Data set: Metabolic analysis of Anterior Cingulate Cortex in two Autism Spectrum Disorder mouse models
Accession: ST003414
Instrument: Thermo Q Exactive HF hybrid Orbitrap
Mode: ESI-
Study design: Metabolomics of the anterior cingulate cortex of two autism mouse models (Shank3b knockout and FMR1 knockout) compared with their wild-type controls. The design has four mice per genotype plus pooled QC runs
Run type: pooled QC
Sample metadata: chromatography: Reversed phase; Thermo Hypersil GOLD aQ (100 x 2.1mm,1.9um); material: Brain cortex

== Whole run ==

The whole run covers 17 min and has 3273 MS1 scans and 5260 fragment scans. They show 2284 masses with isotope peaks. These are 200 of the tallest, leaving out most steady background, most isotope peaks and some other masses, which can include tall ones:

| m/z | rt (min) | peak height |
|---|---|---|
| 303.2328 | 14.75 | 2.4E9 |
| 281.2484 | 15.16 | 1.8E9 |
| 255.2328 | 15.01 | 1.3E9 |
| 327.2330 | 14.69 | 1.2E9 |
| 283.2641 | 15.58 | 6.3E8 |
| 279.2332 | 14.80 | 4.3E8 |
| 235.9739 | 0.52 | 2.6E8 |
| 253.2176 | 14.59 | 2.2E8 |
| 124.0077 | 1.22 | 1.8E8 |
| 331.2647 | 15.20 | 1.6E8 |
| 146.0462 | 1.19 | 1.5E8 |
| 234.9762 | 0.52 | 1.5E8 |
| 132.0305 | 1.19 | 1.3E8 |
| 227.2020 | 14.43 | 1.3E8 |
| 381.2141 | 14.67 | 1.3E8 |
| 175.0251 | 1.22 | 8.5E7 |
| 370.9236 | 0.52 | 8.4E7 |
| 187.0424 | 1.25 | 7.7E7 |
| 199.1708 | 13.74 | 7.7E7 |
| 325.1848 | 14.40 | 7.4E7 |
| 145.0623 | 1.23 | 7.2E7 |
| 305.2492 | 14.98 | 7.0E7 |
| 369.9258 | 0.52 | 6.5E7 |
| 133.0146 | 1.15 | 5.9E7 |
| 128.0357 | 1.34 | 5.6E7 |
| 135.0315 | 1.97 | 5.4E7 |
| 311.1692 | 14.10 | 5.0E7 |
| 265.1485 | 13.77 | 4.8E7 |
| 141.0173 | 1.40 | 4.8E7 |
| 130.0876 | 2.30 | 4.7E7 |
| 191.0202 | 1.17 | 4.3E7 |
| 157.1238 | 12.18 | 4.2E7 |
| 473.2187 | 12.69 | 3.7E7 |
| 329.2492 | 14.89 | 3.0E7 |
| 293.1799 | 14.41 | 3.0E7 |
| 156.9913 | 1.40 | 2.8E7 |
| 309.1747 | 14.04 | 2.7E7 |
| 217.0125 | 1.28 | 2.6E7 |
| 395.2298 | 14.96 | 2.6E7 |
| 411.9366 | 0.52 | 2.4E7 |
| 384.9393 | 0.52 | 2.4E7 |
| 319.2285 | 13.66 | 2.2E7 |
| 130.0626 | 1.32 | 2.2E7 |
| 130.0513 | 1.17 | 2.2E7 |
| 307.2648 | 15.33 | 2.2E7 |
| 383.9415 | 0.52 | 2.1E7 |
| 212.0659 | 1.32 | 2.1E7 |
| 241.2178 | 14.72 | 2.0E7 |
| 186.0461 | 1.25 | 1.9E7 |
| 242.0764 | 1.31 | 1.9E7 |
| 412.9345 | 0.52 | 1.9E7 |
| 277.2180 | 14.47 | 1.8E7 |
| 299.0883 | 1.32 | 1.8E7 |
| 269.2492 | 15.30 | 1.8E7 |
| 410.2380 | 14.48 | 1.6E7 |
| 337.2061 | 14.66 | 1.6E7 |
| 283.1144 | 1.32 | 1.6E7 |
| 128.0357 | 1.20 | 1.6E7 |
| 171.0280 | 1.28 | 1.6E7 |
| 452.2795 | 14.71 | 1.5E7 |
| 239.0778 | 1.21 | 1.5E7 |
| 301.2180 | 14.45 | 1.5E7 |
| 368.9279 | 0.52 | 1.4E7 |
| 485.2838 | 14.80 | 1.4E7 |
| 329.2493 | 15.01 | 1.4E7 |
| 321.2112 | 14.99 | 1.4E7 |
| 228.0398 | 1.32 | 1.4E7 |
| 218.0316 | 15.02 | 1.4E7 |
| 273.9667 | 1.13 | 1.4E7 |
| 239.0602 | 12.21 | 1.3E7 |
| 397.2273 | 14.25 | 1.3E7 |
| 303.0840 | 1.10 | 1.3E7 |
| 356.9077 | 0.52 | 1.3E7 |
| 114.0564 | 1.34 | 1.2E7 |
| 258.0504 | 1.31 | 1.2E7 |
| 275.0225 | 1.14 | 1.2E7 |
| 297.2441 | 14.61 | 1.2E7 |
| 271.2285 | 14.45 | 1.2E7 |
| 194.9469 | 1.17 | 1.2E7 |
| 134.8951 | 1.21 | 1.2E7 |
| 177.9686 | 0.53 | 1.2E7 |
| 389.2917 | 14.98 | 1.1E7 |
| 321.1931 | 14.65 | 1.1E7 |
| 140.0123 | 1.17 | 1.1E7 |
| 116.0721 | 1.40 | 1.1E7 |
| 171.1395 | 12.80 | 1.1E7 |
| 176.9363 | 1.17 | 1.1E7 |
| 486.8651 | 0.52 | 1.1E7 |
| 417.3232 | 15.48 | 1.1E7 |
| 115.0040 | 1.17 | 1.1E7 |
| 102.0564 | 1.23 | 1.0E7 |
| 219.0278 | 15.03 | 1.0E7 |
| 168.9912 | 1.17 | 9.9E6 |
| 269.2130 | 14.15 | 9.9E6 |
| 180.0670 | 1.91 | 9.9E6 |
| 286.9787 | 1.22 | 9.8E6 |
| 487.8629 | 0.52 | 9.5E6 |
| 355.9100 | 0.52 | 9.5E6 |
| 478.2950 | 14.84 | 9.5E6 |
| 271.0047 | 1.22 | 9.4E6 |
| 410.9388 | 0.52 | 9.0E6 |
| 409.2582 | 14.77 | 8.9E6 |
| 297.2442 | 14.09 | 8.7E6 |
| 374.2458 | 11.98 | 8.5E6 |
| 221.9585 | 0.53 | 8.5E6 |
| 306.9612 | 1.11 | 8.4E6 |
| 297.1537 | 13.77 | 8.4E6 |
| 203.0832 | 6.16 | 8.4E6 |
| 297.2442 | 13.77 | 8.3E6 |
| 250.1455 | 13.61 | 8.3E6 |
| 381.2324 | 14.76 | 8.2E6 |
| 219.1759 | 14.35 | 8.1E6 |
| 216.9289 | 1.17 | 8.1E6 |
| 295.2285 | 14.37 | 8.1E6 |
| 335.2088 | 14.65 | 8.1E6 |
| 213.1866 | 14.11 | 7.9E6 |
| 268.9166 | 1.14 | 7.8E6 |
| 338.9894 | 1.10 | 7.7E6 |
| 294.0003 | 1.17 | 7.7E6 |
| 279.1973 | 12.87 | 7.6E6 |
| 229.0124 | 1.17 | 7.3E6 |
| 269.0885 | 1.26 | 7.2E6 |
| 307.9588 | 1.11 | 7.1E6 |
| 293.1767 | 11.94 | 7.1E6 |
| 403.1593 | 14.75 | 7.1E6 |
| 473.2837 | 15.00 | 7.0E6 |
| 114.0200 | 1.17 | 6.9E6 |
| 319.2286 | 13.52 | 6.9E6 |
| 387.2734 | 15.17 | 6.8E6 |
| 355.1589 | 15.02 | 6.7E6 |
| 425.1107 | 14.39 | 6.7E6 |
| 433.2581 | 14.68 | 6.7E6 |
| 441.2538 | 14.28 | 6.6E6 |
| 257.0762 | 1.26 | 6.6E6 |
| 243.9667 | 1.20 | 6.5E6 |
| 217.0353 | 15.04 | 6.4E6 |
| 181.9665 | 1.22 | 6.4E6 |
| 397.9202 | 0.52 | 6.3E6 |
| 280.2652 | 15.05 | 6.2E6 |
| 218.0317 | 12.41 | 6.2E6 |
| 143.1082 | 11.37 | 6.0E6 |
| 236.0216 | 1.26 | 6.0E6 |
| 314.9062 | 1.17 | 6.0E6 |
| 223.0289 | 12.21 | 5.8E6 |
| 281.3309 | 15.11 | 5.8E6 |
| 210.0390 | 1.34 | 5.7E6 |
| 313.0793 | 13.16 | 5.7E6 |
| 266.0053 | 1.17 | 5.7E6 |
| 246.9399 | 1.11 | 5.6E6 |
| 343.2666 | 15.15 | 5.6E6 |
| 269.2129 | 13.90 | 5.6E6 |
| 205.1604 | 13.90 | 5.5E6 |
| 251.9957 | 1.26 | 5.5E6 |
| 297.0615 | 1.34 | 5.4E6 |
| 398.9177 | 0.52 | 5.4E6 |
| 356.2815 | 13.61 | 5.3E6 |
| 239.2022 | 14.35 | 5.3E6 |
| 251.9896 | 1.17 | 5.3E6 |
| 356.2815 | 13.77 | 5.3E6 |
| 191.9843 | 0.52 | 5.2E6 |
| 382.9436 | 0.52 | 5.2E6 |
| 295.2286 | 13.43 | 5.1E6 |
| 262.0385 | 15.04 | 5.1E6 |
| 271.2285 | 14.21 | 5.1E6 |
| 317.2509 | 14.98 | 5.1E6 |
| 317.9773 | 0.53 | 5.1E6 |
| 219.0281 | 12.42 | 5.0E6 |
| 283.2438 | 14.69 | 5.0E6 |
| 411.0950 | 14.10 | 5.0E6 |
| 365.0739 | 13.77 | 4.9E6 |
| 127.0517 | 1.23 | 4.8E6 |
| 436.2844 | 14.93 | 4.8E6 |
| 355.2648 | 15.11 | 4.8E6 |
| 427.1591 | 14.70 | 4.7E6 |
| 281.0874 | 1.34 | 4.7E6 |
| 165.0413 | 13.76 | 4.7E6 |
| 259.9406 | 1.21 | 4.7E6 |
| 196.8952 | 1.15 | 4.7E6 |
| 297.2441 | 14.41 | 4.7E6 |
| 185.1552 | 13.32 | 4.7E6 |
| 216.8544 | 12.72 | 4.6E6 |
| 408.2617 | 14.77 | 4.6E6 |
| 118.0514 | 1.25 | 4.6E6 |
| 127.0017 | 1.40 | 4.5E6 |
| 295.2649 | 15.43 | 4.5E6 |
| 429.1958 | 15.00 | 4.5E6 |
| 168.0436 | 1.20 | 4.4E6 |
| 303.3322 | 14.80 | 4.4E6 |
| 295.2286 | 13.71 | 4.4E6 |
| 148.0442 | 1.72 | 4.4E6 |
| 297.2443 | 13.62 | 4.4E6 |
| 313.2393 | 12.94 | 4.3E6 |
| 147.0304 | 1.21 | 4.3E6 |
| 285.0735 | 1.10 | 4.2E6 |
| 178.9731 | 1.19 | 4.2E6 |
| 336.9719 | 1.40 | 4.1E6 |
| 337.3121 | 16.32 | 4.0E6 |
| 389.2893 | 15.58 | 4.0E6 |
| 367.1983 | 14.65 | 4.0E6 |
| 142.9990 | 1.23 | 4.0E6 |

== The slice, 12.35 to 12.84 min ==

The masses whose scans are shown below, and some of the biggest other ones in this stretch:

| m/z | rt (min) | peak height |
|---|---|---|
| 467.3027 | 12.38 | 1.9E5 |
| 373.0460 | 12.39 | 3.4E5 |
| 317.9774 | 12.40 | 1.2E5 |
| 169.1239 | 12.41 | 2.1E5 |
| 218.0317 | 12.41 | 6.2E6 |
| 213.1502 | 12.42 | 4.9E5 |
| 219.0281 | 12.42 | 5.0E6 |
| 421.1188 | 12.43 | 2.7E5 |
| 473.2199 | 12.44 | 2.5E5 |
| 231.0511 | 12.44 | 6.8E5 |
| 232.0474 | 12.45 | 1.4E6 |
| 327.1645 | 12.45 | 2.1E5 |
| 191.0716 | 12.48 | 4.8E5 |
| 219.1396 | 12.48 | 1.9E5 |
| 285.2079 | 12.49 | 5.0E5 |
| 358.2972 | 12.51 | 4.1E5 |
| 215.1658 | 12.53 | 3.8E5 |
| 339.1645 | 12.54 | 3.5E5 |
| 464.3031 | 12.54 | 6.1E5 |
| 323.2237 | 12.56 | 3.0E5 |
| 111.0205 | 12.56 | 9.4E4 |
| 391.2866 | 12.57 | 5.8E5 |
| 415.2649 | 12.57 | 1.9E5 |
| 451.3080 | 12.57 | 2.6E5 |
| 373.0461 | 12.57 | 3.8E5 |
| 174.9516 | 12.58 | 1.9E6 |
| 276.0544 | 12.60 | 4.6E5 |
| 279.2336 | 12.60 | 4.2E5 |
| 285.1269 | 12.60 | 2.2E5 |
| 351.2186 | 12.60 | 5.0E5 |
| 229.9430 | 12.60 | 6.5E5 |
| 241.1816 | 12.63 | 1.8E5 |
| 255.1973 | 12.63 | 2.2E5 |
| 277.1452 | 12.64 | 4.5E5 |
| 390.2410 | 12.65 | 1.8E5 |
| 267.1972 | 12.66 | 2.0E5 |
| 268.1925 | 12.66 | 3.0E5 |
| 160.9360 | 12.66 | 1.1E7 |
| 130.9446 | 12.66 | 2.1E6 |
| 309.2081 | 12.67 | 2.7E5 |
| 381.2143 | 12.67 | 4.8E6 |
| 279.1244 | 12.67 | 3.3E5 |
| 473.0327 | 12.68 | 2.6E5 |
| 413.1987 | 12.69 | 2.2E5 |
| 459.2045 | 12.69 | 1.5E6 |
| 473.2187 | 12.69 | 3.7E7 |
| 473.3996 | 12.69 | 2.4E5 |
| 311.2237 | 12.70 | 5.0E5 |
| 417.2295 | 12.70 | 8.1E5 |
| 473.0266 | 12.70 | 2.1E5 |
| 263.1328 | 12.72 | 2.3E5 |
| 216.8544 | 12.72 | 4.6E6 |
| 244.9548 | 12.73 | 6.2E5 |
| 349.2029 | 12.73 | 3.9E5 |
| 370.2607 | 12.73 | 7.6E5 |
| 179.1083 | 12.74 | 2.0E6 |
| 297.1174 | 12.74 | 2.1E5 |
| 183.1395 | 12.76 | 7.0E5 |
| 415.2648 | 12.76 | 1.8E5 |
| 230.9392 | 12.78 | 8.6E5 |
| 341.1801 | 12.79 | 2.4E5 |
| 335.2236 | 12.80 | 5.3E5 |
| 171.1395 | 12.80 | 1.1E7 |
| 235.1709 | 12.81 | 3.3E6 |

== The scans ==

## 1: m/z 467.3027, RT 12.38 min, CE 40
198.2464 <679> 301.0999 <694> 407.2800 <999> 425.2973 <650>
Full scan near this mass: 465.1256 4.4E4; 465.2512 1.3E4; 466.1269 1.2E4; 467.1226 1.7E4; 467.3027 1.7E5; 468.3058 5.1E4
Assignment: Ion formula C26H43O7-; adduct and structure open. Much of the strong signal is not assigned to this ion.

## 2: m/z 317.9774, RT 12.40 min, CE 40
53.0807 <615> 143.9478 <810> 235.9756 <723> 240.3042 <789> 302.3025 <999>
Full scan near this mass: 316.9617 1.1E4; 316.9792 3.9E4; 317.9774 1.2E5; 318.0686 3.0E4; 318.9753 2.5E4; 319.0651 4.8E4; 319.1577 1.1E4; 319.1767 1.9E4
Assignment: Reads as salt cluster ion (C6H11NO8PNaK-). This scan alone may not settle the call.

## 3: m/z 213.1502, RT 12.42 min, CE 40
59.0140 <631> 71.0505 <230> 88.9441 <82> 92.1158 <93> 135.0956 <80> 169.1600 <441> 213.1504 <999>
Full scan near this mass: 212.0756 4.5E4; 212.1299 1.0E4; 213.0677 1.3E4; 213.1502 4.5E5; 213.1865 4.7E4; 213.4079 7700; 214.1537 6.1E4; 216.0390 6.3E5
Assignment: Ion C12H21O3-, likely [M-H]- of C12H22O3; structure open.
Peak assignments: 213.1504 = C12H21O3- precursor; 169.1600 = C11H21O- (loss of CO2); 71.0505 = C4H7O-; 59.0140 = C2H3O2-

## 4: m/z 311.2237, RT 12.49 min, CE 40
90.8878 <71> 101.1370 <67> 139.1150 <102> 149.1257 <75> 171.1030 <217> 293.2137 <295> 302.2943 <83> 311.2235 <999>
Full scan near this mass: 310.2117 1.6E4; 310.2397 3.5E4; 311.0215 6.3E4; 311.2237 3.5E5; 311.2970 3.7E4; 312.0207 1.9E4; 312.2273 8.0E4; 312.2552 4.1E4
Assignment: Ion C18H31O4-, likely [M-H]- of C18H32O4; structure open.
Peak assignments: 311.2235 = C18H31O4- precursor; 293.2137 = C18H29O3- (loss of H2O); 171.1030 = C9H15O3-

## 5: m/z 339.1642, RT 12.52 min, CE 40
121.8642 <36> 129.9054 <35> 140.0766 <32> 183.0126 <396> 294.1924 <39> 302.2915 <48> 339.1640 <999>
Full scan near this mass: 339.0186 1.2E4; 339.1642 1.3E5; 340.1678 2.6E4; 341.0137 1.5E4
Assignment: Tentative formulas, best first: C18H27O4S-, score 0.09.

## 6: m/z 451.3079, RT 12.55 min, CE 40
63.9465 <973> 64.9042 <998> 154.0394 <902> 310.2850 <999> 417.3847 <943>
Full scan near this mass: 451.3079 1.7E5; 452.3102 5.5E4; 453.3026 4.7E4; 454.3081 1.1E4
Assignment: Best ion formula, uncertain: C26H43O6-. Much of the strong signal is not assigned to this ion.

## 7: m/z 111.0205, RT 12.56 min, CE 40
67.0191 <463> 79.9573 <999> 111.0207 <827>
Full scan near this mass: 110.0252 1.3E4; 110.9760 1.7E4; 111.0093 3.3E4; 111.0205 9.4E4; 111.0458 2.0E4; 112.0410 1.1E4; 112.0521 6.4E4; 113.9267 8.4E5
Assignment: Ion C4H3N2O2-, likely [M-H]- of C4H4N2O2; structure open.

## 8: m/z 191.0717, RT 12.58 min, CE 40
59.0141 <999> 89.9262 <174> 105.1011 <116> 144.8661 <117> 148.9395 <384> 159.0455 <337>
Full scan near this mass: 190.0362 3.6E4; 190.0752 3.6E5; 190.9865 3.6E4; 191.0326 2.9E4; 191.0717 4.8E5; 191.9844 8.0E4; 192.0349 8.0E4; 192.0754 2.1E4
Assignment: Losses from the precursor: CH4O to 159.0455.

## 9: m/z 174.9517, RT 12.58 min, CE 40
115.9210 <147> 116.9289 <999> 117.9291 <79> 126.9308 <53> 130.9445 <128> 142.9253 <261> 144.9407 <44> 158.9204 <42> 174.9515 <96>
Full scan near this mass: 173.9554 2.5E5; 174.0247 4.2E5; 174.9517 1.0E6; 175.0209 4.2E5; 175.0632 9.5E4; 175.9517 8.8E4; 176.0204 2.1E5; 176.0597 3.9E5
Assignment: Reads as inorganic or metal-containing ion.

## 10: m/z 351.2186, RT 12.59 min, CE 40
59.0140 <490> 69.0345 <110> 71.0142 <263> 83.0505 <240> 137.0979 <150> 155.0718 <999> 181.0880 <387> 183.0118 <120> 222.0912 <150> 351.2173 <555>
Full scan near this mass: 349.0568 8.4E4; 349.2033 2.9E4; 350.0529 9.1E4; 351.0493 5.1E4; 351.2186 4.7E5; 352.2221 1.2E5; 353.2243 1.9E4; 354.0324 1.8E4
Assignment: Ion C20H31O5-, likely [M-H]- of C20H32O5; structure open.
Peak assignments: 351.2173 = C20H31O5- precursor; 222.0912 = C12H14O4-•; 181.0880 = C10H13O3-; 155.0718 = C8H11O3-; 137.0979 = C9H13O-; 83.0505 = C5H7O-; 71.0142 = C3H3O2-; 69.0345 = C4H5O-; 59.0140 = C2H3O2-
Possible structures for C20H32O5 [M-H]- (probability): CCCCCC=CC=CC1CC(C(O)CC=CCCCC(=O)O)OO1, p=0.22; 11-acetyl-12-formyl-8-hydroxyheptadeca-5,9-dienoic acid, CCCCCC(C=O)C(C=CC(O)CC=CCCCC(=O)O)C(C)=O, p=0.09; something else, p=0.69

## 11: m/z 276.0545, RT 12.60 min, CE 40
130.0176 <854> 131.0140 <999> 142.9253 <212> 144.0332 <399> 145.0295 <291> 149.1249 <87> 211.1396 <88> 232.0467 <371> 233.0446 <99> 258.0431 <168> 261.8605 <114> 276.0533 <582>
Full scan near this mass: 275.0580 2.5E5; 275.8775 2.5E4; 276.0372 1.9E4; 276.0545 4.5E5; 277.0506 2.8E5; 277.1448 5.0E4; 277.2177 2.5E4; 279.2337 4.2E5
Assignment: Losses from the precursor: H2O to 258.0431. Tentative formulas, best first: C13H11ClN3O2-, score 0.23.

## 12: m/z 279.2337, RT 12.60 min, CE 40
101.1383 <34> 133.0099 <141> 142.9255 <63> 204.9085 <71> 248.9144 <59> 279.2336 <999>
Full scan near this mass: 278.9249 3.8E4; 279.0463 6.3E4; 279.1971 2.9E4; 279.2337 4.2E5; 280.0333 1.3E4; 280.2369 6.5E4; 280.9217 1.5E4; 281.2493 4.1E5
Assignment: Ion formula C18H31O2-; adduct and structure open.

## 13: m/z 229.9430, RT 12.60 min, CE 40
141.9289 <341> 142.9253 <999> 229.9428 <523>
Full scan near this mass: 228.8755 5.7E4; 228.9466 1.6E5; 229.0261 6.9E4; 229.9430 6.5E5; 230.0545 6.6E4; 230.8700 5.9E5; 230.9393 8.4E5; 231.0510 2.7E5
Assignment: Reads as inorganic or metal-containing ion.

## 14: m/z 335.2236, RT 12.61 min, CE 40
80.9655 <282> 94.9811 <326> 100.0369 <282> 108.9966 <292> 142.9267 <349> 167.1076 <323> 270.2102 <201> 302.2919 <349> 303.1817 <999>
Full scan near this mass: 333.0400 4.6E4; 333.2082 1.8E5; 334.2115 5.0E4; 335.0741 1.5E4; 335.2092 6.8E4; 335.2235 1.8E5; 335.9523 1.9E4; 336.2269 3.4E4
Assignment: Best ion formula, uncertain: C20H31O4-. Much of the strong signal is not assigned to this ion.

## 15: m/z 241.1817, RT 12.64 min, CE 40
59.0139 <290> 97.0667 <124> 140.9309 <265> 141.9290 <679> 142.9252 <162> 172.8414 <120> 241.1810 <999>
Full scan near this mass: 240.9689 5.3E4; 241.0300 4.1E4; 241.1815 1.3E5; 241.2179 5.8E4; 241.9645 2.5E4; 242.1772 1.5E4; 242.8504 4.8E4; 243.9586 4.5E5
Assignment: Best ion formula, uncertain: C14H25O3-. This scan alone may not settle the call. The spectrum may be mixed.

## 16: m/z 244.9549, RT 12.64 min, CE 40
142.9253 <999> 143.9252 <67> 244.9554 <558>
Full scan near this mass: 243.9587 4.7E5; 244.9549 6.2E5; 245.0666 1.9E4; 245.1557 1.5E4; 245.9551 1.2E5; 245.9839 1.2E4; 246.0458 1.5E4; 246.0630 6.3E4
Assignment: Formula only (level 4): C5H6BrF3N2O, [M-H]-.
Peak assignments: 244.9554 = C5H5BrF3N2O- precursor; 142.9253 = C3BrN2-

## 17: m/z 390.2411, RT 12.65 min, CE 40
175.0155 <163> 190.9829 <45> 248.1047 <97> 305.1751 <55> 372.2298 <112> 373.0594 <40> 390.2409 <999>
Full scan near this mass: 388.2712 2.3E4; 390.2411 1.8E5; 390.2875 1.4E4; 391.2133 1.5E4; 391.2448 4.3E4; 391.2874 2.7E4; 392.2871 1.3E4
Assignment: Ion C21H32N3O4-, likely [M-H]- of C21H33N3O4; structure open.
Peak assignments: 390.2409 = C21H32N3O4- precursor; 372.2298 = C21H30N3O3- (loss of H2O); 305.1751 = C16H23N3O3-•; 248.1047 = C12H14N3O3-
Possible structures for C21H33N3O4 [M-H]- (probability): CC(C)(C)C(=O)Nc1cc(NC(=O)C(C)(C)C)c(O)c(NC(=O)C(C)(C)C)c1 (in silico), p=0.14; CC(C)(C)NC(=O)c1cc(NC(=O)C(C)(C)C)c(O)c(NC(=O)C(C)(C)C)c1, p=0.06; CC(C)(C)NC(=O)c1cc(NC(=O)C(C)(C)C)cc(NC(=O)C(C)(C)C)c1O, p=0.03; something else, p=0.77

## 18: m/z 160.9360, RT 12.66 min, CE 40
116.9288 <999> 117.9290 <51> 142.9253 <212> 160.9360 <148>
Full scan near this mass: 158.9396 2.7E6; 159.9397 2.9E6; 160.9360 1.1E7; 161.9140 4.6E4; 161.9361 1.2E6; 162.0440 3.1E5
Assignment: Reads as inorganic or metal-containing ion.

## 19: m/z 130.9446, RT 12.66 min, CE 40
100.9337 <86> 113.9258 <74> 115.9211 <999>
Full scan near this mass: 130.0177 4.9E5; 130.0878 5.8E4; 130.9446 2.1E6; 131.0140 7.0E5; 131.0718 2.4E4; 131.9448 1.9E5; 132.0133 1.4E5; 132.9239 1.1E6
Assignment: Reads as inorganic or metal-containing ion.

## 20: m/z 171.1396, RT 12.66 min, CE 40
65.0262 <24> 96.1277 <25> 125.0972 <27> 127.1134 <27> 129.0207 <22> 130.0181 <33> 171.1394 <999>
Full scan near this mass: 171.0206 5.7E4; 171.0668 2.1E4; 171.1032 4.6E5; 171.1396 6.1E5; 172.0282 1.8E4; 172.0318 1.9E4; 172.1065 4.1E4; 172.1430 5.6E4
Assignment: Ion C10H19O2-, likely [M-H]- of C10H20O2; structure open.

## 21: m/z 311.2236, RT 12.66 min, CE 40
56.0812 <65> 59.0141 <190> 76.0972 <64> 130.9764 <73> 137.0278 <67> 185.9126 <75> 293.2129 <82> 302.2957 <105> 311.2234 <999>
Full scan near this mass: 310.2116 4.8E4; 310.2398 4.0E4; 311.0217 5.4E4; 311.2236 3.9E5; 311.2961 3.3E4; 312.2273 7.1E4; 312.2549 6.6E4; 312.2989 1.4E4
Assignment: Ion formula C18H31O4-; adduct and structure open.

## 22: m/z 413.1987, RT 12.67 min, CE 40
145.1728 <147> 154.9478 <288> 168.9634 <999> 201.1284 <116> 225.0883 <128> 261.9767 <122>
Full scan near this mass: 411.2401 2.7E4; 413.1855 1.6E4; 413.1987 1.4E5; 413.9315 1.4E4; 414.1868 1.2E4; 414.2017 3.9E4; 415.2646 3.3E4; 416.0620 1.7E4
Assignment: Best ion formula, uncertain: C24H29O6-. Another ion of the same compound would help confirm this. Much of the strong signal is not assigned to this ion.

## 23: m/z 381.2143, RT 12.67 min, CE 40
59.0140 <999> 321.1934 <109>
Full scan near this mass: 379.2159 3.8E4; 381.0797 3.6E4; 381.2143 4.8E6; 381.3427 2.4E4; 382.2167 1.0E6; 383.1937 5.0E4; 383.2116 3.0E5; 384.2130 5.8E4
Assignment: Losses from the precursor: C2H4O2 to 321.1934. Tentative formulas, best first: C17H33O9-, score 0.74. If C17H33O9-: assigned ions: 321.1934 C15H29O7-, 59.0140 C2H3O2-.

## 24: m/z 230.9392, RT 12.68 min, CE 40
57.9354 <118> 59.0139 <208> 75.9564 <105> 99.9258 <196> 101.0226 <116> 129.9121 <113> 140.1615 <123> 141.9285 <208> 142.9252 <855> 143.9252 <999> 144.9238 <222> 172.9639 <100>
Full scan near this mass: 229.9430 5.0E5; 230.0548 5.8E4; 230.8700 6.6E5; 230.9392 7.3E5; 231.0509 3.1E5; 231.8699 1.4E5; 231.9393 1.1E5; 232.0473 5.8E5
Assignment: Reads as inorganic or metal-containing ion. The spectrum may be mixed.

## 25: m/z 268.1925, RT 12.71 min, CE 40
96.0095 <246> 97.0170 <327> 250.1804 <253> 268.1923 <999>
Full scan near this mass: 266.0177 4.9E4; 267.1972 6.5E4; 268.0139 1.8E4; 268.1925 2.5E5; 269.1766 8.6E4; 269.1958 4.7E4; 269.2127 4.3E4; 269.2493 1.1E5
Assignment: Ion formula C15H26NO3-; adduct and structure open.
Peak assignments: 268.1923 = C15H26NO3- precursor; 97.0170 = C4H3NO2-•; 96.0095 = C4H2NO2-

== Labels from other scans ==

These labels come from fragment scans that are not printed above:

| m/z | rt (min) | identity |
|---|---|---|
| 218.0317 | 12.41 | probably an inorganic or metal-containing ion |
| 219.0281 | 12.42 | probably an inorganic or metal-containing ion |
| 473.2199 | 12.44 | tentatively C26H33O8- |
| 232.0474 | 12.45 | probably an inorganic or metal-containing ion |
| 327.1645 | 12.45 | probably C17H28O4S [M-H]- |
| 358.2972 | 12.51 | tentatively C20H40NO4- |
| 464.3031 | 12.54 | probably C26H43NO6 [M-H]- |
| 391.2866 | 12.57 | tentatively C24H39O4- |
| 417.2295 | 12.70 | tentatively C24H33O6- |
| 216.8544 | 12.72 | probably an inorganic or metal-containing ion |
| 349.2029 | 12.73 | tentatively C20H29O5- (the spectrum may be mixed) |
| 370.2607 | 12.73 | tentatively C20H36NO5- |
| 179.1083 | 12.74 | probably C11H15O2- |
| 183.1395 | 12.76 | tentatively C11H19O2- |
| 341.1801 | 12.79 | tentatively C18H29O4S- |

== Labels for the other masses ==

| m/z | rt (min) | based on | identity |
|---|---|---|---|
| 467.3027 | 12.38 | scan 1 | probably C26H43O7- (the spectrum may be mixed) |
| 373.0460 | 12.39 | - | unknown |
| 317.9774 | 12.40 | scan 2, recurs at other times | probably a salt cluster ion (perhaps background, or a peak's tail) |
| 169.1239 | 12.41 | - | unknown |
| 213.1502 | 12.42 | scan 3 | probably C12H22O3 [M-H]- |
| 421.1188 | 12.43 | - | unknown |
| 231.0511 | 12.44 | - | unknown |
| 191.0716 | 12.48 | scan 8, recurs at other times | unknown (perhaps background, or a peak's tail) |
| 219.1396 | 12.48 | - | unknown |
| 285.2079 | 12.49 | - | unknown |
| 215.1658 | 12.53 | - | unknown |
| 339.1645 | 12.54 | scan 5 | unknown |
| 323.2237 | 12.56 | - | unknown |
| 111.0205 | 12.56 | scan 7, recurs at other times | probably C4H4N2O2 [M-H]- (perhaps background, or a peak's tail) |
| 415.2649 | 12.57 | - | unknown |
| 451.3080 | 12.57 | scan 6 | tentatively C26H43O6- (the spectrum may be mixed) |
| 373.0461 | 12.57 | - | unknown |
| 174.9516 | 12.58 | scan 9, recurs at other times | probably an inorganic or metal-containing ion (perhaps background, or a peak's tail) |
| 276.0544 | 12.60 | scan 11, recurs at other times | unknown (perhaps background, or a peak's tail) |
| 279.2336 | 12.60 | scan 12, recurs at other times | probably C18H31O2- (perhaps background, or a peak's tail) |
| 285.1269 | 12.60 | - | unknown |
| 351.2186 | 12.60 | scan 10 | probably C20H32O5 [M-H]- |
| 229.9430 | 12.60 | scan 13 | probably an inorganic or metal-containing ion |
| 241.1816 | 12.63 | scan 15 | tentatively C14H25O3- (the spectrum may be mixed) |
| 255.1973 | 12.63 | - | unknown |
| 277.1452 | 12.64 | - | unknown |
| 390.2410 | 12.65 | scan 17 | probably C21H33N3O4 [M-H]- |
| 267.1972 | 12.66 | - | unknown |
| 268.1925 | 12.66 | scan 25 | C15H26NO3- |
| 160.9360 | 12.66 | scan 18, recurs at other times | probably an inorganic or metal-containing ion (perhaps background, or a peak's tail) |
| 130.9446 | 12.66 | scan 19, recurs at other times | probably an inorganic or metal-containing ion (perhaps background, or a peak's tail) |
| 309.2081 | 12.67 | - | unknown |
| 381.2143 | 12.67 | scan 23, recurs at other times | unknown (perhaps background, or a peak's tail) |
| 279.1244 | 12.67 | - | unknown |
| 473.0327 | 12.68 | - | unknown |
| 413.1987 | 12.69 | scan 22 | tentatively C24H29O6- (the spectrum may be mixed), which with 459.2045 and 473.2187 fits [M-H]- of C24H30O6 |
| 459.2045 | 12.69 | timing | probably [M+HCOO]- of the molecule that gives 413.1987 (tentatively C24H30O6) |
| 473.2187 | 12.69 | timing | probably [M+CH3COO]- of the molecule that gives 413.1987 (tentatively C24H30O6) |
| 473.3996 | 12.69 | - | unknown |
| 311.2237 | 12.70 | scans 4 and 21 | probably C18H32O4 [M-H]- |
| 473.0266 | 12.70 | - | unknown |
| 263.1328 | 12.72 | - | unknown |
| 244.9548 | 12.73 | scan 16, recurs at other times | probably C5H6BrF3N2O [M-H]- (perhaps background, or a peak's tail) |
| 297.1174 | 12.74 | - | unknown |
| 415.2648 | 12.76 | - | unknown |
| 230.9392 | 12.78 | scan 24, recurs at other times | probably an inorganic or metal-containing ion (perhaps background, or a peak's tail) |
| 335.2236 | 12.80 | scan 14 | tentatively C20H31O4- (the spectrum may be mixed) |
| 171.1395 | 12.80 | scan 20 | probably C10H20O2 [M-H]- |
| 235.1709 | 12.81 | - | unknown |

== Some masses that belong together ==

- At 12.69 min, 3 masses probably come from one molecule, C24H30O6: 413.1987 [M-H]-, 459.2045 [M+HCOO]- and 473.2187 [M+CH3COO]-.